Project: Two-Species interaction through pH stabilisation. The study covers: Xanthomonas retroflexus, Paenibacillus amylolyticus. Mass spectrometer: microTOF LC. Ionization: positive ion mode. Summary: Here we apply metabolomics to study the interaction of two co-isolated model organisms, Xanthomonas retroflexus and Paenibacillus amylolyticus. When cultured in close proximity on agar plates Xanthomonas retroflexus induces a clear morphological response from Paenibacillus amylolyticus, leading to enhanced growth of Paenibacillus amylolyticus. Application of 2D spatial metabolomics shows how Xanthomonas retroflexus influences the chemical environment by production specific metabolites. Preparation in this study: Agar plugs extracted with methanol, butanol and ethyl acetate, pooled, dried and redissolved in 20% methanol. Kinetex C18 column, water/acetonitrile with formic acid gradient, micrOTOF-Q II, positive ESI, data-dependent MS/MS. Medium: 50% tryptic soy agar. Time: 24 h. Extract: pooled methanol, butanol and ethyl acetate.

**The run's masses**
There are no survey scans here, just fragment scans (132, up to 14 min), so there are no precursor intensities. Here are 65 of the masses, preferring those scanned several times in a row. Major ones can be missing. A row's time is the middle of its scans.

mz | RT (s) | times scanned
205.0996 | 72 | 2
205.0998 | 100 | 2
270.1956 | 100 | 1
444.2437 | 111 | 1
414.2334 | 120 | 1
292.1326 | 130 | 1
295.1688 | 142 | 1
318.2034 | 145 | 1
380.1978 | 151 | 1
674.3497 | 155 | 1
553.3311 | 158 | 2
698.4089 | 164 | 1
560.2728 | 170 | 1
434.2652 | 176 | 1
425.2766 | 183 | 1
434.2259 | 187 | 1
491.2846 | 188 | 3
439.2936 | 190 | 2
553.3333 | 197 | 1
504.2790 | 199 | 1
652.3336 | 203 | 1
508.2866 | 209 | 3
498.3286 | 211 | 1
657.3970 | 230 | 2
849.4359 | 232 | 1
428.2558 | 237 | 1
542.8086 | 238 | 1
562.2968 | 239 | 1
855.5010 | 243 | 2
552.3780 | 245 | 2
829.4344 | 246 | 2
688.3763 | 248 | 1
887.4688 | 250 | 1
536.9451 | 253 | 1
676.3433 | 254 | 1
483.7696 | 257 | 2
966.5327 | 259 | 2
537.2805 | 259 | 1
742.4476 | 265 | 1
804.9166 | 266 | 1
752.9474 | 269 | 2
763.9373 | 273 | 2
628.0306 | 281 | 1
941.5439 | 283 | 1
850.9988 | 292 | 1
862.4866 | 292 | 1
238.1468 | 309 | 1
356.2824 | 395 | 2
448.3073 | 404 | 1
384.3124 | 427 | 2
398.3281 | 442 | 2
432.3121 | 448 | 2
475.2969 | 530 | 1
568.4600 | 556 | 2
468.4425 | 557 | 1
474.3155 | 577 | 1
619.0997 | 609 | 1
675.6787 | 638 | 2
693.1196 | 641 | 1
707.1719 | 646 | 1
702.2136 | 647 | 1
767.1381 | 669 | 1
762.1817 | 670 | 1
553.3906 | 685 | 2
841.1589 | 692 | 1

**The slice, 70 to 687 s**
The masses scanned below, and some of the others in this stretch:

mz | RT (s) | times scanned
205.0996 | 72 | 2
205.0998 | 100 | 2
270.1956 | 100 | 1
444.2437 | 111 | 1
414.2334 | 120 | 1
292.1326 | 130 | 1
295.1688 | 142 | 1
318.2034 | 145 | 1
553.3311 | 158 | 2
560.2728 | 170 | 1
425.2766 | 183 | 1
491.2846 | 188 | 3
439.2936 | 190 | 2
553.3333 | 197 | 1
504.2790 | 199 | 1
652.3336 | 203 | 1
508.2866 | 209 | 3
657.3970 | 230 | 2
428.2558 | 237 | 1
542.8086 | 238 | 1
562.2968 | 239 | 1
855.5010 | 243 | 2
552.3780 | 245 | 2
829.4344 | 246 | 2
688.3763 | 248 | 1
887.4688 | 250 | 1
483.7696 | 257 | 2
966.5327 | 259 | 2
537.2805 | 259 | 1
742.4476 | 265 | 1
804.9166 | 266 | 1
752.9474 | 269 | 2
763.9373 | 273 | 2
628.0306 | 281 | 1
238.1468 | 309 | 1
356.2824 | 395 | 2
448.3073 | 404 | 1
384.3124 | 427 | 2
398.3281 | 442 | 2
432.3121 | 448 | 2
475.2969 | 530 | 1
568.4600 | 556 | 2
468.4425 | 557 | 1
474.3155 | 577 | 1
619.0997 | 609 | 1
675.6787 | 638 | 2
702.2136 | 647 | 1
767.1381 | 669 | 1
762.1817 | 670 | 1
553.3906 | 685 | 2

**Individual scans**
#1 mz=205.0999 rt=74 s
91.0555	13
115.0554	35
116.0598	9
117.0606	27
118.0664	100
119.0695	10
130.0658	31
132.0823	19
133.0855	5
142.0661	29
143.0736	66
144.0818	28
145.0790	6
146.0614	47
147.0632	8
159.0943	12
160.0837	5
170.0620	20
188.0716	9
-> Neutral losses: H2O + NH3 to 170.0620, CH2O2 to 159.0943. C11H13N2O2+; most likely C11H12N2O2 as [M+H]+. No structure assigned. Estimated probability 0.86.
Chance of each structure for C11H12N2O2 [M+H]+:
- Tryptophan, NC(Cc1c[nH]c2ccccc12)C(=O)O, p=0.16
- other, p=0.84

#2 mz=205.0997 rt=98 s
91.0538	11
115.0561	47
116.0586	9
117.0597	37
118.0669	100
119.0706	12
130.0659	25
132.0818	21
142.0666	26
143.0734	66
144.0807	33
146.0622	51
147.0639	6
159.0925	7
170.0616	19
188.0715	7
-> Neutral losses: H2O + NH3 to 170.0616. C11H13N2O2+; most likely C11H12N2O2 as [M+H]+. No structure assigned. Estimated probability 0.86.
Chance of each structure for C11H12N2O2 [M+H]+:
- Tryptophan, NC(Cc1c[nH]c2ccccc12)C(=O)O, p=0.16
- other, p=0.84

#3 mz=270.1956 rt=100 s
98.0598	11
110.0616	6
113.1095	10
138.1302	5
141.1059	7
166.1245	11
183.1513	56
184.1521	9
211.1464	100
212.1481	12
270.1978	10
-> C12H24N5O2+; most likely C12H23N5O2 as [M+H]+. No structure assigned. This scan alone may not settle the call. Estimated probability 0.70.
Chance of each structure for C12H23N5O2 [M+H]+:
- cyclo(L-Leu-Arg), CC(C)CC1NC(=O)C(CCCNC(=N)N)NC1=O, p=0.31
- CCC(C)C1NC(=O)C(CCCNC(=N)N)NC1=O (in silico), p=0.04
- other, p=0.65

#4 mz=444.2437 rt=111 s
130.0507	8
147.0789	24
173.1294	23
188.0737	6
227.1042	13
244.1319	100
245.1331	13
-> C19H34N5O7+; most likely C19H33N5O7 as [M+H]+. No structure assigned. This scan alone may not settle the call. Estimated probability 0.88.
Chance of each structure for C19H33N5O7 [M+H]+:
- CCC(C)C(NC(=O)C(N)CO)C(=O)N1CCCC1C(=O)NC(CCC(N)=O)C(=O)O (in silico), p=0.10
- CC(C)CC(NC(=O)C(N)CO)C(=O)N1CCCC1C(=O)NC(CCC(N)=O)C(=O)O (in silico), p=0.05
- other, p=0.85

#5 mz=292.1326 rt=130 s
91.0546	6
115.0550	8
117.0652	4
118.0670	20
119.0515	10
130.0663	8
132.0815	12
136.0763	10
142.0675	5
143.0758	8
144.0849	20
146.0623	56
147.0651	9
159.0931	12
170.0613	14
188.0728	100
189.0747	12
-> Ion formula probably C14H18N3O4+. This scan alone may not settle the call. Estimated probability 0.66.
Chance of each structure for C14H17N3O4 [M+H]+:
- NC(CO)C(=O)NC(Cc1c[nH]c2ccccc12)C(=O)O, p=0.15
- other, p=0.85

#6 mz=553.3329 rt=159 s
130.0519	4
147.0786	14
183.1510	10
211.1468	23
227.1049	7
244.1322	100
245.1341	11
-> [M+H]+ of C26H44N6O7; a weak lead is CC(C)CC(N)C(=O)N1CCCC1C(=O)NC(C(=O)N1CCCC1C(=O)NC(CCC(N)=O)C(=O)O)C(C)C or something close to it. Estimated probability 0.54.

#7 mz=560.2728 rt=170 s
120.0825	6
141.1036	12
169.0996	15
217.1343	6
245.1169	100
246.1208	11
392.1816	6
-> [M+H]+ of C27H37N5O8; probably CC(N)C(=O)N1CCCC1C(=O)NC(Cc1ccccc1)C(=O)N1CCCC1C(=O)NC(CCC(=O)O)C(=O)O or a near isomer. Estimated probability 0.76.

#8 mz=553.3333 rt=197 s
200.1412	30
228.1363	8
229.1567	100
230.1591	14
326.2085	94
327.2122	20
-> [M+H]+ of C26H44N6O7; a weak lead is CCC(C)C(NC(=O)C(N)CC(N)=O)C(=O)N1CCCC1C(=O)N1CCCC1C(=O)NC(CC(C)C)C(=O)O or something close to it. This scan alone may not settle the call. Estimated probability 0.51.
Chance of each structure for C26H44N6O7 [M+H]+:
- CCC(C)C(NC(=O)C(N)CC(N)=O)C(=O)N1CCCC1C(=O)N1CCCC1C(=O)NC(CC(C)C)C(=O)O, p=0.29
- CCC(C)C(NC(=O)C1CCCN1C(=O)C1CCCN1C(=O)C(NC(=O)C(N)CC(N)=O)C(C)CC)C(=O)O (in silico), p=0.04
- other, p=0.67

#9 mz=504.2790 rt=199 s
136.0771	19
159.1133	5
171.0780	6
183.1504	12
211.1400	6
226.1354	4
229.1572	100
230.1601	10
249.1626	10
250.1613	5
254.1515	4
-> C25H38N5O6+; most likely C25H37N5O6 as [M+H]+. No structure assigned. Estimated probability 0.85.

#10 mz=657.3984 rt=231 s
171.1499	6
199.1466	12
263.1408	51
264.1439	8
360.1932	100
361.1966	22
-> [M+H]+ of C34H52N6O7; probably CC(C)C(N)C(=O)NC(C(=O)NC(C(=O)N1CCCC1C(=O)N1CCCC1C(=O)NC(Cc1ccccc1)C(=O)O)C(C)C)C(C)C or a near isomer. Estimated probability 0.72.

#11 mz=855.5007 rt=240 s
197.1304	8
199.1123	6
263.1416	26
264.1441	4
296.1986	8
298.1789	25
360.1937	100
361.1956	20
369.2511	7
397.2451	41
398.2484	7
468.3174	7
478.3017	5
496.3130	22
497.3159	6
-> [M+H]+ of C43H66N8O10; a weak lead is CC(C)C(NC(=O)C(NC(=O)C1CCCN1C(=O)C(N)C(C)O)C(C)C)C(=O)NC(C(=O)N1CCCC1C(=O)N1CCCC1C(=O)NC(Cc1ccccc1)C(=O)O)C(C)C or something close to it. Estimated probability 0.61.

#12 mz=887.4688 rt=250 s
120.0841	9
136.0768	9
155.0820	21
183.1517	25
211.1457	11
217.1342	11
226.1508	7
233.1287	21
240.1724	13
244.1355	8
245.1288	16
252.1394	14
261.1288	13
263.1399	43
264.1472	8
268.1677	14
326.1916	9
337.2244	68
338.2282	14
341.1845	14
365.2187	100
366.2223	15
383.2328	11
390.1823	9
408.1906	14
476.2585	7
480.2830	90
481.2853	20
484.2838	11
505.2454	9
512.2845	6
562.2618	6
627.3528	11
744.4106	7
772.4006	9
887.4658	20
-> C46H63N8O10+; most likely C46H62N8O10 as [M+H]+. No structure assigned. Estimated probability 0.76.

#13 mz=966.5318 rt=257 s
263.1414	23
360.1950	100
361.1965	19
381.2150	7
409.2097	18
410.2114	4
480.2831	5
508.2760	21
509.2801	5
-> Ion formula probably C48H72N9O12+. This scan alone may not settle the call. Estimated probability 0.71.

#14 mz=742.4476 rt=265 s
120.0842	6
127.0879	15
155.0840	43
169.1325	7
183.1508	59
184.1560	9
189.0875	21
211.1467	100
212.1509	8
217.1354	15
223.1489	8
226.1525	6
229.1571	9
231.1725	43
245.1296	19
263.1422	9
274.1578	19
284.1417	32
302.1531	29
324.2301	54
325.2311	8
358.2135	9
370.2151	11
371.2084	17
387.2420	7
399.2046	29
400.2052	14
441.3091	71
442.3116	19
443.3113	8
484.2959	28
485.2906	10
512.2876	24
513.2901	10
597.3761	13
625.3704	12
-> Ion formula probably C38H60N7O8+. This scan alone may not settle the call. Estimated probability 0.62.
Chance of each structure for C38H59N7O8 [M+H]+:
- CCC(C)C(NC(=O)C(NC(=O)C1CCCN1C(=O)C(Cc1ccccc1)NC(=O)C1CCCN1C(=O)CN)C(C)CC)C(=O)NC(C(=O)O)C(C)C, p=0.23
- CCC(C)C(NC(=O)C1CCCN1C(=O)C(Cc1ccccc1)NC(=O)C1CCCN1C(=O)CN)C(=O)NC(CC(C)C)C(=O)NC(C(=O)O)C(C)C, p=0.06
- other, p=0.71

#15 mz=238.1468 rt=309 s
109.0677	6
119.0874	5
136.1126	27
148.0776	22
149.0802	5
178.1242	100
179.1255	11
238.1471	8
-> C13H20NO3+; most likely C13H19NO3 as [M+H]+. No structure assigned. Estimated probability 0.85.

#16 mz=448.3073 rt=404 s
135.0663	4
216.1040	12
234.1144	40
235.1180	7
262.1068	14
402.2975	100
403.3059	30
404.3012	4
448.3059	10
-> Ion formula probably C26H42NO5+.

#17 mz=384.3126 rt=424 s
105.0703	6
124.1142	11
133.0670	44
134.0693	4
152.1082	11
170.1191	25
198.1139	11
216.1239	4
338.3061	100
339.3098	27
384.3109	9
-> Neutral losses: CH2O2 to 338.3061. Ion formula probably C22H42NO4+. Estimated probability 0.75.

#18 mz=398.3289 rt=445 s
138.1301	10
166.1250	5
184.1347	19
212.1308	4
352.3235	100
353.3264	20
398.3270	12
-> Neutral losses: CH2O2 to 352.3235. Ion formula probably C23H44NO4+. Estimated probability 0.75.

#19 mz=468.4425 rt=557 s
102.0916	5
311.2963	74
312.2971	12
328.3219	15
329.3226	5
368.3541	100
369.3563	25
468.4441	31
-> [M+H]+ of C29H57NO3; a weak lead is CCCCCCCCCCCCCCCCCC(=O)OCCN1C(C)(C)CC(O)CC1(C)C or something close to it. Estimated probability 0.63. Class: Fatty Acyls.

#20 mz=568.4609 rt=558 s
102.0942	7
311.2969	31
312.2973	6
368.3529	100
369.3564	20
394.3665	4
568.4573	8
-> C33H62NO6+; most likely C33H61NO6 as [M+H]+. No structure assigned. Estimated probability 0.88.
Chance of each structure for C33H61NO6 [M+H]+:
- CCCCCCCCCCCCCCCCCC(=O)OCCN1C(C)(C)CC(OC(=O)CCC(=O)O)CC1(C)C (in silico), p=0.22
- other, p=0.78

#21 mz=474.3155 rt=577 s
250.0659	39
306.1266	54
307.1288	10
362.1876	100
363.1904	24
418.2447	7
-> C28H45NO3P+; most likely C28H44NO3P as [M+H]+. No structure assigned. Estimated probability 0.77.
Chance of each structure for C28H44NO3P [M+H]+:
- CC(C)(C)c1ccc(OP(N)(=O)Oc2ccc(C(C)(C)C)cc2C(C)(C)C)c(C(C)(C)C)c1 (in silico), p=0.15
- other, p=0.85

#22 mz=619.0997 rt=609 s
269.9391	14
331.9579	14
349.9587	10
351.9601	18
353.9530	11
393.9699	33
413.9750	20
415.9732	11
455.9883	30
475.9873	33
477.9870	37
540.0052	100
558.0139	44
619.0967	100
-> Likely inorganic or metal-containing ion. This scan alone may not settle the call. Estimated probability 0.73.

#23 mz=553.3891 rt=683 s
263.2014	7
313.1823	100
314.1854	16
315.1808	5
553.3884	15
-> C30H58NaO5S+; most likely C30H58O5S as [M+Na]+. No structure assigned. Estimated probability 0.71.
Chance of each structure for C30H58O5S [M+Na]+:
- Didodecyl 3,3'-sulphinylbispropionate, CCCCCCCCCCCCOC(=O)CC[S+]([O-])CCC(=O)OCCCCCCCCCCCC, p=0.37
- other, p=0.63

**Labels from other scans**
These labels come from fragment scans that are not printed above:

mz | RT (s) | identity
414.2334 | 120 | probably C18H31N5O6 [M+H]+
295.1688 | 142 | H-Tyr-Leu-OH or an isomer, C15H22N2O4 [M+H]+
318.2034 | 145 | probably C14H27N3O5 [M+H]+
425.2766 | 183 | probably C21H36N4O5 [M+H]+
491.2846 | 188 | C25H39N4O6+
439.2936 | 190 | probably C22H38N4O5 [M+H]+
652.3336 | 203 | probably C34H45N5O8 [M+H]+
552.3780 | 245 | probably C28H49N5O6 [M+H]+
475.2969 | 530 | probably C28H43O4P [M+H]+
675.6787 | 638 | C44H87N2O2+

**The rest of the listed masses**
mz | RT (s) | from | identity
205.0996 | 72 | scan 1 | probably C11H12N2O2 [M+H]+
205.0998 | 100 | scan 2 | probably C11H12N2O2 [M+H]+
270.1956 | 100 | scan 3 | probably C12H23N5O2 [M+H]+
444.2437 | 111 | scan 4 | probably C19H33N5O7 [M+H]+
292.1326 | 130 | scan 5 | tentatively C14H18N3O4+
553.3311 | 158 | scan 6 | tentatively CC(C)CC(N)C(=O)N1CCCC1C(=O)NC(C(=O)N1CCCC1C(=O)NC(CCC(N)=O)C(=O)O)C(C)C or an isomer, C26H44N6O7 [M+H]+
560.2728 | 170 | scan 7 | likely CC(N)C(=O)N1CCCC1C(=O)NC(Cc1ccccc1)C(=O)N1CCCC1C(=O)NC(CCC(=O)O)C(=O)O or an isomer, C27H37N5O8 [M+H]+
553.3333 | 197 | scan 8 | tentatively CCC(C)C(NC(=O)C(N)CC(N)=O)C(=O)N1CCCC1C(=O)N1CCCC1C(=O)NC(CC(C)C)C(=O)O or an isomer, C26H44N6O7 [M+H]+
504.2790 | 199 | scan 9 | probably C25H37N5O6 [M+H]+
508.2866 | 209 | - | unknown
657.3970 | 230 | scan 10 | likely CC(C)C(N)C(=O)NC(C(=O)NC(C(=O)N1CCCC1C(=O)N1CCCC1C(=O)NC(Cc1ccccc1)C(=O)O)C(C)C)C(C)C or an isomer, C34H52N6O7 [M+H]+
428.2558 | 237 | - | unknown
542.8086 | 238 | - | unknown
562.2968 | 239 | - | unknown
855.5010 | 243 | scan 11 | tentatively CC(C)C(NC(=O)C(NC(=O)C1CCCN1C(=O)C(N)C(C)O)C(C)C)C(=O)NC(C(=O)N1CCCC1C(=O)N1CCCC1C(=O)NC(Cc1ccccc1)C(=O)O)C(C)C or an isomer, C43H66N8O10 [M+H]+
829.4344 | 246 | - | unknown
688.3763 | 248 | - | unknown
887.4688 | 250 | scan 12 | probably C46H62N8O10 [M+H]+
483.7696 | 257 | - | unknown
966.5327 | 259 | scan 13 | tentatively C48H72N9O12+
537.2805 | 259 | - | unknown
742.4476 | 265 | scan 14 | tentatively C38H60N7O8+
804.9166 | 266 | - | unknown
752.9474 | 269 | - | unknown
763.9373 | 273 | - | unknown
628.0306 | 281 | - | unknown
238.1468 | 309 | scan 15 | probably C13H19NO3 [M+H]+
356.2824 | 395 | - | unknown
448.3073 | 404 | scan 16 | tentatively C26H42NO5+
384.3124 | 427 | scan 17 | tentatively C22H42NO4+
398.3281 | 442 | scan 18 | tentatively C23H44NO4+
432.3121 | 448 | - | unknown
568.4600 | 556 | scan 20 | probably C33H61NO6 [M+H]+
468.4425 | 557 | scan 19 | tentatively CCCCCCCCCCCCCCCCCC(=O)OCCN1C(C)(C)CC(O)CC1(C)C or an isomer, C29H57NO3 [M+H]+, usually a lab contaminant
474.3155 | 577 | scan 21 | probably C28H44NO3P [M+H]+
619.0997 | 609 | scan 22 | probably an inorganic or metal-containing ion
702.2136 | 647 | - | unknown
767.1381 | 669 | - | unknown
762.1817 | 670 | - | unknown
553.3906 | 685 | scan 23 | probably C30H58O5S [M+Na]+